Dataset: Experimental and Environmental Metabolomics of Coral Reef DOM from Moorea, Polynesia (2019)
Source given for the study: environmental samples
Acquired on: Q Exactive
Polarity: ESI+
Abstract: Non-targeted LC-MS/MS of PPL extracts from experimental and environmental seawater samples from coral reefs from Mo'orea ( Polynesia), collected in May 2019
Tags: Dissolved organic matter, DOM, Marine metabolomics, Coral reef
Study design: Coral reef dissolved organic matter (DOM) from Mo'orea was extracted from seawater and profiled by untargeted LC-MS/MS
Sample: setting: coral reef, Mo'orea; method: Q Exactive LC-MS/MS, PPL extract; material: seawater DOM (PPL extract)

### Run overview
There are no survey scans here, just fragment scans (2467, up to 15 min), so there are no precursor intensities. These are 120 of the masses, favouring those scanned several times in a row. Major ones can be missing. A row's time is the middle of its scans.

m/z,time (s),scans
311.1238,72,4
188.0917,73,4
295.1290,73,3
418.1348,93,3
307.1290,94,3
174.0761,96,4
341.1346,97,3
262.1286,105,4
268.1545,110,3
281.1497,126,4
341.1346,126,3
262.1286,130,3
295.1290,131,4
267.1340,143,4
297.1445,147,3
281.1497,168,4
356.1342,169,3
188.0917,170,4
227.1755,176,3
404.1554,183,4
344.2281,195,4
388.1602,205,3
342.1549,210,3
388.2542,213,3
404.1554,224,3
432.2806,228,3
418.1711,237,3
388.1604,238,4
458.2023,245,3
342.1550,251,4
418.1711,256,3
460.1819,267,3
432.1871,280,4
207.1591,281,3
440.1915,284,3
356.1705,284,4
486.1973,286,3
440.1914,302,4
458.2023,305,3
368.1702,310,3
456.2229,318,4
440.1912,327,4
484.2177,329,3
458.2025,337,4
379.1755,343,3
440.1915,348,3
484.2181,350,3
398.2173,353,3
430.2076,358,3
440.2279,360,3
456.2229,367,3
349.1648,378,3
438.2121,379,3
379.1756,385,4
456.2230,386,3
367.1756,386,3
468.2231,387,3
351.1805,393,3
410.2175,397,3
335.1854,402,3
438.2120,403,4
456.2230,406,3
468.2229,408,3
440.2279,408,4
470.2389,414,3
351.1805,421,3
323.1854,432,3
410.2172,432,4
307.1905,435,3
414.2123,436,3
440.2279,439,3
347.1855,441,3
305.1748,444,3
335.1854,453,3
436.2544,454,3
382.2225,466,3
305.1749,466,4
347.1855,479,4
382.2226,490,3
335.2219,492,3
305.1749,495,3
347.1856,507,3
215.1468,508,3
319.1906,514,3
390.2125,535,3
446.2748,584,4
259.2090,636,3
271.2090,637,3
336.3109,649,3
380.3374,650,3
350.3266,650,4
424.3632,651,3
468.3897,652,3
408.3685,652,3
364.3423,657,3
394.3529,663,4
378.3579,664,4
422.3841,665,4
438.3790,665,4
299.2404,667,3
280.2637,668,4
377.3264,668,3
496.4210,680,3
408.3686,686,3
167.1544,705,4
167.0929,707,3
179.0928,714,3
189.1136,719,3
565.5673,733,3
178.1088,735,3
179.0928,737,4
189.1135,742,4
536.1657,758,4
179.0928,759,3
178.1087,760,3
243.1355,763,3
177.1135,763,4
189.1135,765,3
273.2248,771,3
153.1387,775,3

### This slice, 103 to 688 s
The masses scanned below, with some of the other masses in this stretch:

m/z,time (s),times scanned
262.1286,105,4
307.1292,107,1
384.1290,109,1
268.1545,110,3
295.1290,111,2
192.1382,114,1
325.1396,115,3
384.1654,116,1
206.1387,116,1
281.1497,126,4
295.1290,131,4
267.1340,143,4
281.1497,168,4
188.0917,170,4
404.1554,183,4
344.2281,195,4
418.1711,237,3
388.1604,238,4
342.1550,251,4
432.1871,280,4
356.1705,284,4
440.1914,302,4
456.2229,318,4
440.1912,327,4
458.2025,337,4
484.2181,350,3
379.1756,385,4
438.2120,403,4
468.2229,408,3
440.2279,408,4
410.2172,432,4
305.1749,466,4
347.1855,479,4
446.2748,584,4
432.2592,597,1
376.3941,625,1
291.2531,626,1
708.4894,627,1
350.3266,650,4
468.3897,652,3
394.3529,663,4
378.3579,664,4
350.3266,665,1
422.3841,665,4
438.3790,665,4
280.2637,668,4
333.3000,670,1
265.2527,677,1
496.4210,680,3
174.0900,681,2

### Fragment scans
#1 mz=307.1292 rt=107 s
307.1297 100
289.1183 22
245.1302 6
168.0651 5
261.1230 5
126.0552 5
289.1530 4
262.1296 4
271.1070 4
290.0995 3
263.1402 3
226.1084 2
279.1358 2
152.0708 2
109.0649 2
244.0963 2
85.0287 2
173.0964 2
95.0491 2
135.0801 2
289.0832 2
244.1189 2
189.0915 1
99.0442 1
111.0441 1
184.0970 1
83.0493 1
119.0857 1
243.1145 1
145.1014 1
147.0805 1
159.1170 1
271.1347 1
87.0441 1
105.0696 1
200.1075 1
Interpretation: Ion formula C15H19N2O5+; adduct and structure open. (p = 1.00).
Annotated peaks: 83.0493 C5H7O+ | 85.0287 C4H5O2+ | 87.0441 C4H7O2+ | 95.0491 C6H7O+ | 99.0442 C5H7O2+ | 105.0696 C8H9+ | 109.0649 C7H9O+ | 111.0441 C6H7O2+ | 119.0857 C9H11+ | 126.0552 C6H8NO2+ | 135.0801 C9H11O+ | 145.1014 C11H13+ | 147.0805 C10H11O+ | 152.0708 C8H10NO2+ | 159.1170 C12H15+ | 168.0651 C8H10NO3+ | 173.0964 C12H13O+ | 184.0970 C9H14NO3+ | 189.0915 C12H13O2+ | 200.1075 C13H14NO+ | 226.1084 C11H16NO4+ (C4H3NO lost) | 244.0963 C14H14NO3+ (CH5NO2 lost) | 261.1230 C14H17N2O3+ (CH2O2 lost) | 263.1402 C14H19N2O3+ (CO2 lost) | 271.1070 C15H15N2O3+ (2 H2O lost) | 289.1183 C15H17N2O4+ (H2O lost) | 307.1297 C15H19N2O5+ (precursor)

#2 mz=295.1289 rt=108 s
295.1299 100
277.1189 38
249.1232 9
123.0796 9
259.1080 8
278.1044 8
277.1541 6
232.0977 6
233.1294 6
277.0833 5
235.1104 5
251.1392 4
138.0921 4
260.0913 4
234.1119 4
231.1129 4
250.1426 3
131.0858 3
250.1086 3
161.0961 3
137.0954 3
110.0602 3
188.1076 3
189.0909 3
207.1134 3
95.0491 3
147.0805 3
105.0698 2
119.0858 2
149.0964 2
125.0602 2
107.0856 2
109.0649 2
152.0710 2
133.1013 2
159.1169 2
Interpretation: Ion formula C14H19N2O5+; adduct and structure open. (p = 0.99).
Annotated peaks: 95.0491 C6H7O+ | 105.0698 C8H9+ | 107.0856 C8H11+ | 109.0649 C7H9O+ | 110.0602 C6H8NO+ | 119.0858 C9H11+ | 123.0796 C8H11O+ | 125.0602 C7H9O2+ | 131.0858 C10H11+ | 133.1013 C10H13+ | 137.0954 C9H13O+ | 138.0921 C8H12NO+ | 147.0805 C10H11O+ | 149.0964 C10H13O+ | 152.0710 C8H10NO2+ | 159.1169 C12H15+ | 161.0961 C11H13O+ | 188.1076 C12H14NO+ | 189.0909 C12H13O2+ | 207.1134 C11H15N2O2+ (C3H4O3 lost) | 231.1129 C13H15N2O2+ (CH2O2 + H2O lost) | 232.0977 C13H14NO3+ (CH5NO2 lost) | 233.1294 C13H17N2O2+ (CH2O3 lost) | 234.1119 C13H16NO3+ (CH3NO2 lost) | 249.1232 C13H17N2O3+ (CH2O2 lost) | 251.1392 C13H19N2O3+ (CO2 lost) | 259.1080 C14H15N2O3+ (2 H2O lost) | 260.0913 C14H14NO4+ (H2O + NH3 lost) | 277.1189 C14H17N2O4+ (H2O lost) | 295.1299 C14H19N2O5+ (precursor)

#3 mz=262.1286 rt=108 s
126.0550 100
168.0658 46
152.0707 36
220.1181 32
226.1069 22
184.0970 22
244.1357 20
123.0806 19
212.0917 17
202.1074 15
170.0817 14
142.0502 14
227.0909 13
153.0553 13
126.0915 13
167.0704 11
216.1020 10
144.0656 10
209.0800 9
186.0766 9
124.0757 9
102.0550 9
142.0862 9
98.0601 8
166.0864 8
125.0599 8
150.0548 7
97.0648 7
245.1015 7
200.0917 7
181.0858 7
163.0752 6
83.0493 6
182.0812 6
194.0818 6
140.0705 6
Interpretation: Ion formula C11H20NO6+; adduct and structure open. (p = 1.00).
Annotated peaks: 83.0493 C5H7O+ | 97.0648 C6H9O+ | 98.0601 C5H8NO+ | 102.0550 C4H8NO2+ | 123.0806 C8H11O+ | 124.0757 C7H10NO+ | 125.0599 C7H9O2+ | 126.0550 C6H8NO2+ | 126.0915 C7H12NO+ | 140.0705 C7H10NO2+ | 142.0502 C6H8NO3+ | 142.0862 C7H12NO2+ | 144.0656 C6H10NO3+ | 150.0548 C8H8NO2+ | 152.0707 C8H10NO2+ | 153.0553 C8H9O3+ | 163.0752 C10H11O2+ | 166.0864 C9H12NO2+ | 167.0704 C9H11O3+ | 168.0658 C8H10NO3+ | 170.0817 C8H12NO3+ (C3H8O3 lost) | 181.0858 C10H13O3+ | 182.0812 C9H12NO3+ | 184.0970 C9H14NO3+ (C2H6O3 lost) | 186.0766 C8H12NO4+ (C3H8O2 lost) | 194.0818 C10H12NO3+ | 200.0917 C9H14NO4+ (C2H6O2 lost) | 202.1074 C9H16NO4+ (C2H4O2 lost) | 212.0917 C10H14NO4+ | 220.1181 C9H18NO5+ (C2H2O lost) | 226.1069 C11H16NO4+ (2 H2O lost) | 227.0909 C11H15O5+ (H2O + NH3 lost) | 245.1015 C11H17O6+ (NH3 lost)

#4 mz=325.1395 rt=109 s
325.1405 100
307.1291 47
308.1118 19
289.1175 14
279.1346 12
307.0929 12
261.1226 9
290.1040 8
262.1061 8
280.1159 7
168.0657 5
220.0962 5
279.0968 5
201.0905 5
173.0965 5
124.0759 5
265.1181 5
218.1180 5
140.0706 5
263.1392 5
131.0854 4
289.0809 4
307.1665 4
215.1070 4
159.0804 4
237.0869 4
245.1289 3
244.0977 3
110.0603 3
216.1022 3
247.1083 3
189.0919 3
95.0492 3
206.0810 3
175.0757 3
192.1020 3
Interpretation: Ion formula C15H21N2O6+; adduct and structure open. (p = 0.99).
Annotated peaks: 95.0492 C6H7O+ | 110.0603 C6H8NO+ | 124.0759 C7H10NO+ | 131.0854 C10H11+ | 140.0706 C7H10NO2+ | 159.0804 C11H11O+ | 168.0657 C8H10NO3+ | 173.0965 C12H13O+ | 175.0757 C11H11O2+ | 189.0919 C12H13O2+ | 192.1020 C11H14NO2+ | 201.0905 C13H13O2+ | 206.0810 C11H12NO3+ | 215.1070 C14H15O2+ | 216.1022 C13H14NO2+ | 218.1180 C13H16NO2+ | 220.0962 C12H14NO3+ | 237.0869 C11H13N2O4+ (C4H8O2 lost) | 244.0977 C14H14NO3+ | 245.1289 C14H17N2O2+ (CH4O4 lost) | 247.1083 C13H15N2O3+ (C2H6O3 lost) | 263.1392 C14H19N2O3+ (CH2O3 lost) | 265.1181 C13H17N2O4+ (C2H4O2 lost) | 279.0968 C13H15N2O5+ (C2H6O lost) | 279.1346 C14H19N2O4+ (CH2O2 lost) | 307.1291 C15H19N2O5+ (H2O lost) | 325.1405 C15H21N2O6+ (precursor)

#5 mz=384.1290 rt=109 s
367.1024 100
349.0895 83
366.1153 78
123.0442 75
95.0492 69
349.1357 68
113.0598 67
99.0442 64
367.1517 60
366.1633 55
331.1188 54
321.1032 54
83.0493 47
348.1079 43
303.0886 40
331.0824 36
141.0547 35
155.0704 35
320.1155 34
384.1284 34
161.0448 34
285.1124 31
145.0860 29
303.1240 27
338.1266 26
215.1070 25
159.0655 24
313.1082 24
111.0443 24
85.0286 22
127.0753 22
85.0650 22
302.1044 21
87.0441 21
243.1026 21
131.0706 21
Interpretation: Ion formula C17H22NO9+; adduct and structure open. Another ion of the same compound would help confirm this. (p = 0.92).
Annotated peaks: 83.0493 C5H7O+ | 85.0286 C4H5O2+ | 85.0650 C5H9O+ | 87.0441 C4H7O2+ | 95.0492 C6H7O+ | 99.0442 C5H7O2+ | 111.0443 C6H7O2+ | 113.0598 C6H9O2+ | 123.0442 C7H7O2+ | 127.0753 C7H11O2+ | 131.0706 C6H11O3+ | 141.0547 C7H9O3+ | 145.0860 C7H13O3+ | 155.0704 C8H11O3+ | 159.0655 C7H11O4+ | 161.0448 C6H9O5+ | 215.1070 C14H15O2+ | 243.1026 C15H15O3+ | 331.0824 C17H15O7+ (2 H2O + NH3 lost) | 348.1079 C17H18NO7+ (2 H2O lost) | 367.1024 C17H19O9+ (NH3 lost) | 384.1284 C17H22NO9+ (precursor)

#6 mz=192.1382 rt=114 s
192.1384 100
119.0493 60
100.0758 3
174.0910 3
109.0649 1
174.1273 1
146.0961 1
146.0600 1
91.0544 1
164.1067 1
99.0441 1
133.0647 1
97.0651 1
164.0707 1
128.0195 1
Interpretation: Ion formula C12H18NO+; adduct and structure open. (p = 1.00). Class: Benzene and substituted derivatives.
Annotated peaks: 100.0758 C5H10NO+ (C7H8 lost) | 119.0493 C8H7O+ (C4H11N lost) | 192.1384 C12H18NO+ (precursor)

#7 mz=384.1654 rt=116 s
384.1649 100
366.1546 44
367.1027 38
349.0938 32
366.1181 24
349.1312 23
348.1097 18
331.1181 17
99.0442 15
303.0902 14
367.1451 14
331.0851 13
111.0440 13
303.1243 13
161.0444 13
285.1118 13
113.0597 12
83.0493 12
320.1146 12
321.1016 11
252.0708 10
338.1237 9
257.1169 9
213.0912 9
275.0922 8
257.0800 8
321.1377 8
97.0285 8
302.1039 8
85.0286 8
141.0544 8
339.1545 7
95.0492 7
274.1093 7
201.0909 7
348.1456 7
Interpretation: Ion formula C18H26NO8+; adduct and structure open. (p = 0.94).
Annotated peaks: 83.0493 C5H7O+ | 85.0286 C4H5O2+ | 95.0492 C6H7O+ | 97.0285 C5H5O2+ | 99.0442 C5H7O2+ | 111.0440 C6H7O2+ | 113.0597 C6H9O2+ | 141.0544 C7H9O3+ | 161.0444 C6H9O5+ | 201.0909 C13H13O2+ | 252.0708 C8H14NO8+ | 257.1169 C16H17O3+ | 275.0922 C15H15O5+ | 285.1118 C17H17O4+ | 331.1181 C18H19O6+ (2 H2O + NH3 lost) | 338.1237 C16H20NO7+ (C2H6O lost) | 366.1546 C18H24NO7+ (H2O lost) | 384.1649 C18H26NO8+ (precursor)

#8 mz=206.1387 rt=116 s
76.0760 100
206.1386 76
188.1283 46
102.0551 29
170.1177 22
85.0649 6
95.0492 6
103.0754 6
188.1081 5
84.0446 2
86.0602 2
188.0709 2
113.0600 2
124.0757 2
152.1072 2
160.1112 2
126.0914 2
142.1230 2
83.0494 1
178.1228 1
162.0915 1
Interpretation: [M+H]+ of Dexpanthenol (C9H19NO4); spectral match. CC(C)(CO)C(O)C(=O)NCCCO. Class: Lipids and lipid-like molecules > Fatty Acyls.
Annotated peaks: 76.0760 C3H10NO+ | 84.0446 C4H6NO+ | 85.0649 C5H9O+ | 86.0602 C4H8NO+ | 95.0492 C6H7O+ | 102.0551 C4H8NO2+ | 103.0754 C5H11O2+ | 113.0600 C6H9O2+ | 124.0757 C7H10NO+ | 142.1230 C8H16NO+ (CH2O2 + H2O lost) | 152.1072 C9H14NO+ (3 H2O lost) | 170.1177 C9H16NO2+ (2 H2O lost) | 188.1283 C9H18NO3+ (H2O lost) | 206.1386 C9H20NO4+ (precursor)

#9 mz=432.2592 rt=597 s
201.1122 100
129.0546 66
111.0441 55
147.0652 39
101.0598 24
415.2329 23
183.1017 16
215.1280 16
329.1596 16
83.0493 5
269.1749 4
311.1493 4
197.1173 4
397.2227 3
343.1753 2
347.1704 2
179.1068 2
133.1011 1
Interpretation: Likely formula C21H34O8 ([M+NH4]+, ion C21H38NO8+). (p = 0.99).
Annotated peaks: 83.0493 C5H7O+ | 101.0598 C5H9O2+ | 111.0441 C6H7O2+ | 129.0546 C6H9O3+ | 147.0652 C6H11O4+ | 183.1017 C10H15O3+ | 201.1122 C10H17O4+ | 215.1280 C11H19O4+ | 329.1596 C16H25O7+ | 415.2329 C21H35O8+ (NH3 lost)

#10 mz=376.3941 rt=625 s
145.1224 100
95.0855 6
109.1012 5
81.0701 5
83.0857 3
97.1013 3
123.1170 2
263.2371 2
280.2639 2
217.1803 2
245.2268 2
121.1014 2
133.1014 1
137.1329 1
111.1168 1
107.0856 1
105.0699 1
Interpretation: Low-mass fragments fit 145.1224 C8H17O2+, 109.1012 C8H13+, 95.0855 C7H11+.

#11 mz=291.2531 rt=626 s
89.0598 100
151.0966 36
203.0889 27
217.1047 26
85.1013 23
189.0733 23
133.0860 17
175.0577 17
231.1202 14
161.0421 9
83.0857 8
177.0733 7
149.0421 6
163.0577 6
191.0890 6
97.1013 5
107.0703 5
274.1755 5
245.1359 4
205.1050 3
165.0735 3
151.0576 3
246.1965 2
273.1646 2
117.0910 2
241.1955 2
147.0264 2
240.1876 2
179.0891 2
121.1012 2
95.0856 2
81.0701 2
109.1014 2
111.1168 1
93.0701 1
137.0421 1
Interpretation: [M+H]+ of C16H34O4; a weak lead is 2-[2-(2-decoxyethoxy)ethoxy]ethanol, CCCCCCCCCCOCCOCCOCCO or something close to it. (p = 0.54). Class: Organooxygen compounds.
Annotated peaks: 83.0857 C6H11+ | 85.1013 C6H13+ | 97.1013 C7H13+ | 107.0703 C4H11O3+ | 151.0966 C6H15O4+

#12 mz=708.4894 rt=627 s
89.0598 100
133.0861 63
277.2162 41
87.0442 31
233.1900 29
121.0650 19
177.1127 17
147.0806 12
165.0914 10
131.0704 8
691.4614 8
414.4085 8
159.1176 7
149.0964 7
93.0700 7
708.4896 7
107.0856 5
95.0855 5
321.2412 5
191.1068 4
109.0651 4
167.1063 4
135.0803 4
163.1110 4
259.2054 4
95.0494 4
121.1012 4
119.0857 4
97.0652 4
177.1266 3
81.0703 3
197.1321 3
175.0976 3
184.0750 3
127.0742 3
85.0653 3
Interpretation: Tentatively Octoxynol-11, CC(C)(C)CC(C)(C)c1ccc(OCCOCCOCCOCCOCCOCCOCCOCCOCCOCCOCCO)cc1 (C36H66O12, [M+NH4]+). (p = 0.57).
Annotated peaks: 87.0442 C4H7O2+ | 89.0598 C4H9O2+ | 93.0700 C7H9+ | 95.0855 C7H11+ | 107.0856 C8H11+ | 109.0651 C7H9O+ | 121.0650 C8H9O+ | 131.0704 C6H11O3+ | 133.0861 C6H13O3+ | 135.0803 C9H11O+ | 147.0806 C10H11O+ | 149.0964 C10H13O+ | 159.1176 C12H15+ | 163.1110 C11H15O+ | 165.0914 C10H13O2+ | 167.1063 C10H15O2+ | 177.1127 C8H17O4+ | 191.1068 C12H15O2+ | 233.1900 C16H25O+ | 277.2162 C18H29O2+ | 691.4614 C36H67O12+ (NH3 lost) | 708.4896 C36H70NO12+ (precursor)
Candidates for C36H66O12 [M+NH4]+, with the chance of each: Octoxynol-11, CC(C)(C)CC(C)(C)c1ccc(OCCOCCOCCOCCOCCOCCOCCOCCOCCOCCOCCO)cc1 (0.57) | CCCCCCCCc1ccc(OCCOCCOCCOCCOCCOCCOCCOCCOCCOCCOCCO)cc1 (0.08) | not listed (0.35)

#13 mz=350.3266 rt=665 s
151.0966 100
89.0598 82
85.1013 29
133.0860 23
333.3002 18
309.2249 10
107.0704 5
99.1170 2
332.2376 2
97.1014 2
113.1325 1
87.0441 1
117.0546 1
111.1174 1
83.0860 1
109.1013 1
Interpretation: [M+NH4]+ of C19H40O4; a weak lead is 2-[2-(2-tridecoxyethoxy)ethoxy]ethanol, CCCCCCCCCCCCCOCCOCCOCCO or something close to it. (p = 0.57). Class: Organooxygen compounds.
Annotated peaks: 85.1013 C6H13+ | 107.0704 C4H11O3+ | 151.0966 C6H15O4+ | 333.3002 C19H41O4+ (NH3 lost)

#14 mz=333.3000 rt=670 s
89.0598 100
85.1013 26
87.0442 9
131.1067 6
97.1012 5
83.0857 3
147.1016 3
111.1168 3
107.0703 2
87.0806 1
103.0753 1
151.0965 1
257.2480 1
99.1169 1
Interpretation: Comes out with scan 13, and the two masses fit one molecule, C19H40O4, as [M+NH4]+ there and [M+H]+ here. The ion is then C19H41O4+.
Annotated peaks: 85.1013 C6H13+ | 87.0442 C4H7O2+ | 97.1012 C7H13+ | 131.1067 C7H15O2+

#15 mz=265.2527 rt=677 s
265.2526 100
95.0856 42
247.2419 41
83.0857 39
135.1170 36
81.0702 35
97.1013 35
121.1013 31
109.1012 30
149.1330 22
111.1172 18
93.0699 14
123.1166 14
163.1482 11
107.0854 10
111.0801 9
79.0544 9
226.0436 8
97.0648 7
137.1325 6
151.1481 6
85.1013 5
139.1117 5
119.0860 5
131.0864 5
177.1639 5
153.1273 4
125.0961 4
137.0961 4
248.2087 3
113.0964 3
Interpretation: Ion formula C18H33O+; adduct and structure open. (p = 1.00). Class: Fatty Acyls.
Annotated peaks: 79.0544 C6H7+ | 81.0702 C6H9+ | 83.0857 C6H11+ | 85.1013 C6H13+ | 93.0699 C7H9+ | 95.0856 C7H11+ | 97.0648 C6H9O+ | 97.1013 C7H13+ | 107.0854 C8H11+ | 109.1012 C8H13+ | 111.0801 C7H11O+ | 111.1172 C8H15+ | 113.0964 C7H13O+ | 119.0860 C9H11+ | 121.1013 C9H13+ | 123.1166 C9H15+ | 125.0961 C8H13O+ | 135.1170 C10H15+ | 137.0961 C9H13O+ | 137.1325 C10H17+ | 139.1117 C9H15O+ | 149.1330 C11H17+ | 151.1481 C11H19+ | 153.1273 C10H17O+ | 163.1482 C12H19+ | 177.1639 C13H21+ (C5H12O lost) | 247.2419 C18H31+ (H2O lost) | 265.2526 C18H33O+ (precursor)

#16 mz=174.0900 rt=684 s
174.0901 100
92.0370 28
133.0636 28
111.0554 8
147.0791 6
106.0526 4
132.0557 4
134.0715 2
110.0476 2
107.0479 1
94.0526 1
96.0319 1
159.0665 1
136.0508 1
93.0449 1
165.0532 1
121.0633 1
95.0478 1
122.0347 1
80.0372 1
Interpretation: Neutral losses: HCN to 147.0791. Low-mass fragments fit 134.0715 C7H8N3+, 132.0557 C7H6N3+.

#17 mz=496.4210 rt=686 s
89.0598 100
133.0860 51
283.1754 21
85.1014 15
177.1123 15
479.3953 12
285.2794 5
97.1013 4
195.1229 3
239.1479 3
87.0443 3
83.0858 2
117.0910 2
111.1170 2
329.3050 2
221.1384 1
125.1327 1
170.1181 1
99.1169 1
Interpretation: Likely formula C26H54O7 ([M+NH4]+, ion C26H58NO7+). (p = 0.89).
Annotated peaks: 85.1014 C6H13+ | 97.1013 C7H13+ | 283.1754 C12H27O7+ | 479.3953 C26H55O7+ (NH3 lost)

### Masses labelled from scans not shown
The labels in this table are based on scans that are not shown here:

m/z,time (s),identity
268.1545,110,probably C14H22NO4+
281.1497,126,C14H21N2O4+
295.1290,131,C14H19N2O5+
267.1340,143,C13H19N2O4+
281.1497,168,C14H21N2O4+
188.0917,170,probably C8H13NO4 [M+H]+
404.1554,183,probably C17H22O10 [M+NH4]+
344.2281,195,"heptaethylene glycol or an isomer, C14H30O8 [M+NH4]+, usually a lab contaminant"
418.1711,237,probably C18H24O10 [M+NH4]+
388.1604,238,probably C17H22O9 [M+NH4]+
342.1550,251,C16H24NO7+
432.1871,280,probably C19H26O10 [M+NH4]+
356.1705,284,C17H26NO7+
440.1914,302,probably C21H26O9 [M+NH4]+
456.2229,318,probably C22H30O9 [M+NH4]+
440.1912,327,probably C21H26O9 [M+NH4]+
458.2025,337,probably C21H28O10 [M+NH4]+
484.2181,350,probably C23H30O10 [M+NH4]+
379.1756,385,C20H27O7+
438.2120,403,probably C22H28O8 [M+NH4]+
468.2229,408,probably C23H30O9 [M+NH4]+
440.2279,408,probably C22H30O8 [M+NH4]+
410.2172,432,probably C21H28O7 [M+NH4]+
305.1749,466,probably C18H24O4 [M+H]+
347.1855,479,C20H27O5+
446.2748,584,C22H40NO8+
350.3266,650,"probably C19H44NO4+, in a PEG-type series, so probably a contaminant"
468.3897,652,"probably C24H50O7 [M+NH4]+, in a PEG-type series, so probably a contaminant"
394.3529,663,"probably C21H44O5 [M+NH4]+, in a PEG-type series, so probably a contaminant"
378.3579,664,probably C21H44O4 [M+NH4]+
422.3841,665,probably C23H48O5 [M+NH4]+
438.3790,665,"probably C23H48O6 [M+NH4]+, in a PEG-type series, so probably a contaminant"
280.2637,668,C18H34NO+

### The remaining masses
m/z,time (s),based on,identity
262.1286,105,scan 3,C11H20NO6+
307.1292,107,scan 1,C15H19N2O5+
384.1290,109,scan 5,probably C17H22NO9+
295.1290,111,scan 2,C14H19N2O5+
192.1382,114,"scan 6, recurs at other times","C12H18NO+ (perhaps background, or a peak's tail)"
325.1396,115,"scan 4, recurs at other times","C15H21N2O6+ (perhaps background, or a peak's tail)"
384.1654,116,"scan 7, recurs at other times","C18H26NO8+ (perhaps background, or a peak's tail)"
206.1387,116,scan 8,"putatively Dexpanthenol, C9H19NO4 [M+H]+"
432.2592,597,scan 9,probably C21H34O8 [M+NH4]+
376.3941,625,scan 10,no label
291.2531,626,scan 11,"tentatively 2-[2-(2-decoxyethoxy)ethoxy]ethanol or an isomer, C16H34O4 [M+H]+, usually a lab contaminant"
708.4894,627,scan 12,"tentatively Octoxynol-11, C36H66O12 [M+NH4]+, usually a lab contaminant"
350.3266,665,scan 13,"tentatively 2-[2-(2-tridecoxyethoxy)ethoxy]ethanol or an isomer, C19H40O4 [M+NH4]+, usually a lab contaminant"
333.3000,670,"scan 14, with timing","probably [M+H]+ of the molecule that gives 350.3266 (tentatively 2-[2-(2-tridecoxyethoxy)ethoxy]ethanol or an isomer), usually a lab contaminant"
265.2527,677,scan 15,C18H33O+
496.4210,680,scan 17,"probably C26H54O7 [M+NH4]+, in a PEG-type series, so probably a contaminant"
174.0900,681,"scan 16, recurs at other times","no label (perhaps background, or a peak's tail)"

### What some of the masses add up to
- At 665 s, 2 masses probably come from one molecule, tentatively 2-[2-(2-tridecoxyethoxy)ethoxy]ethanol or an isomer (C19H40O4), usually a lab contaminant: 350.3266 [M+NH4]+ and 333.3000 [M+H]+.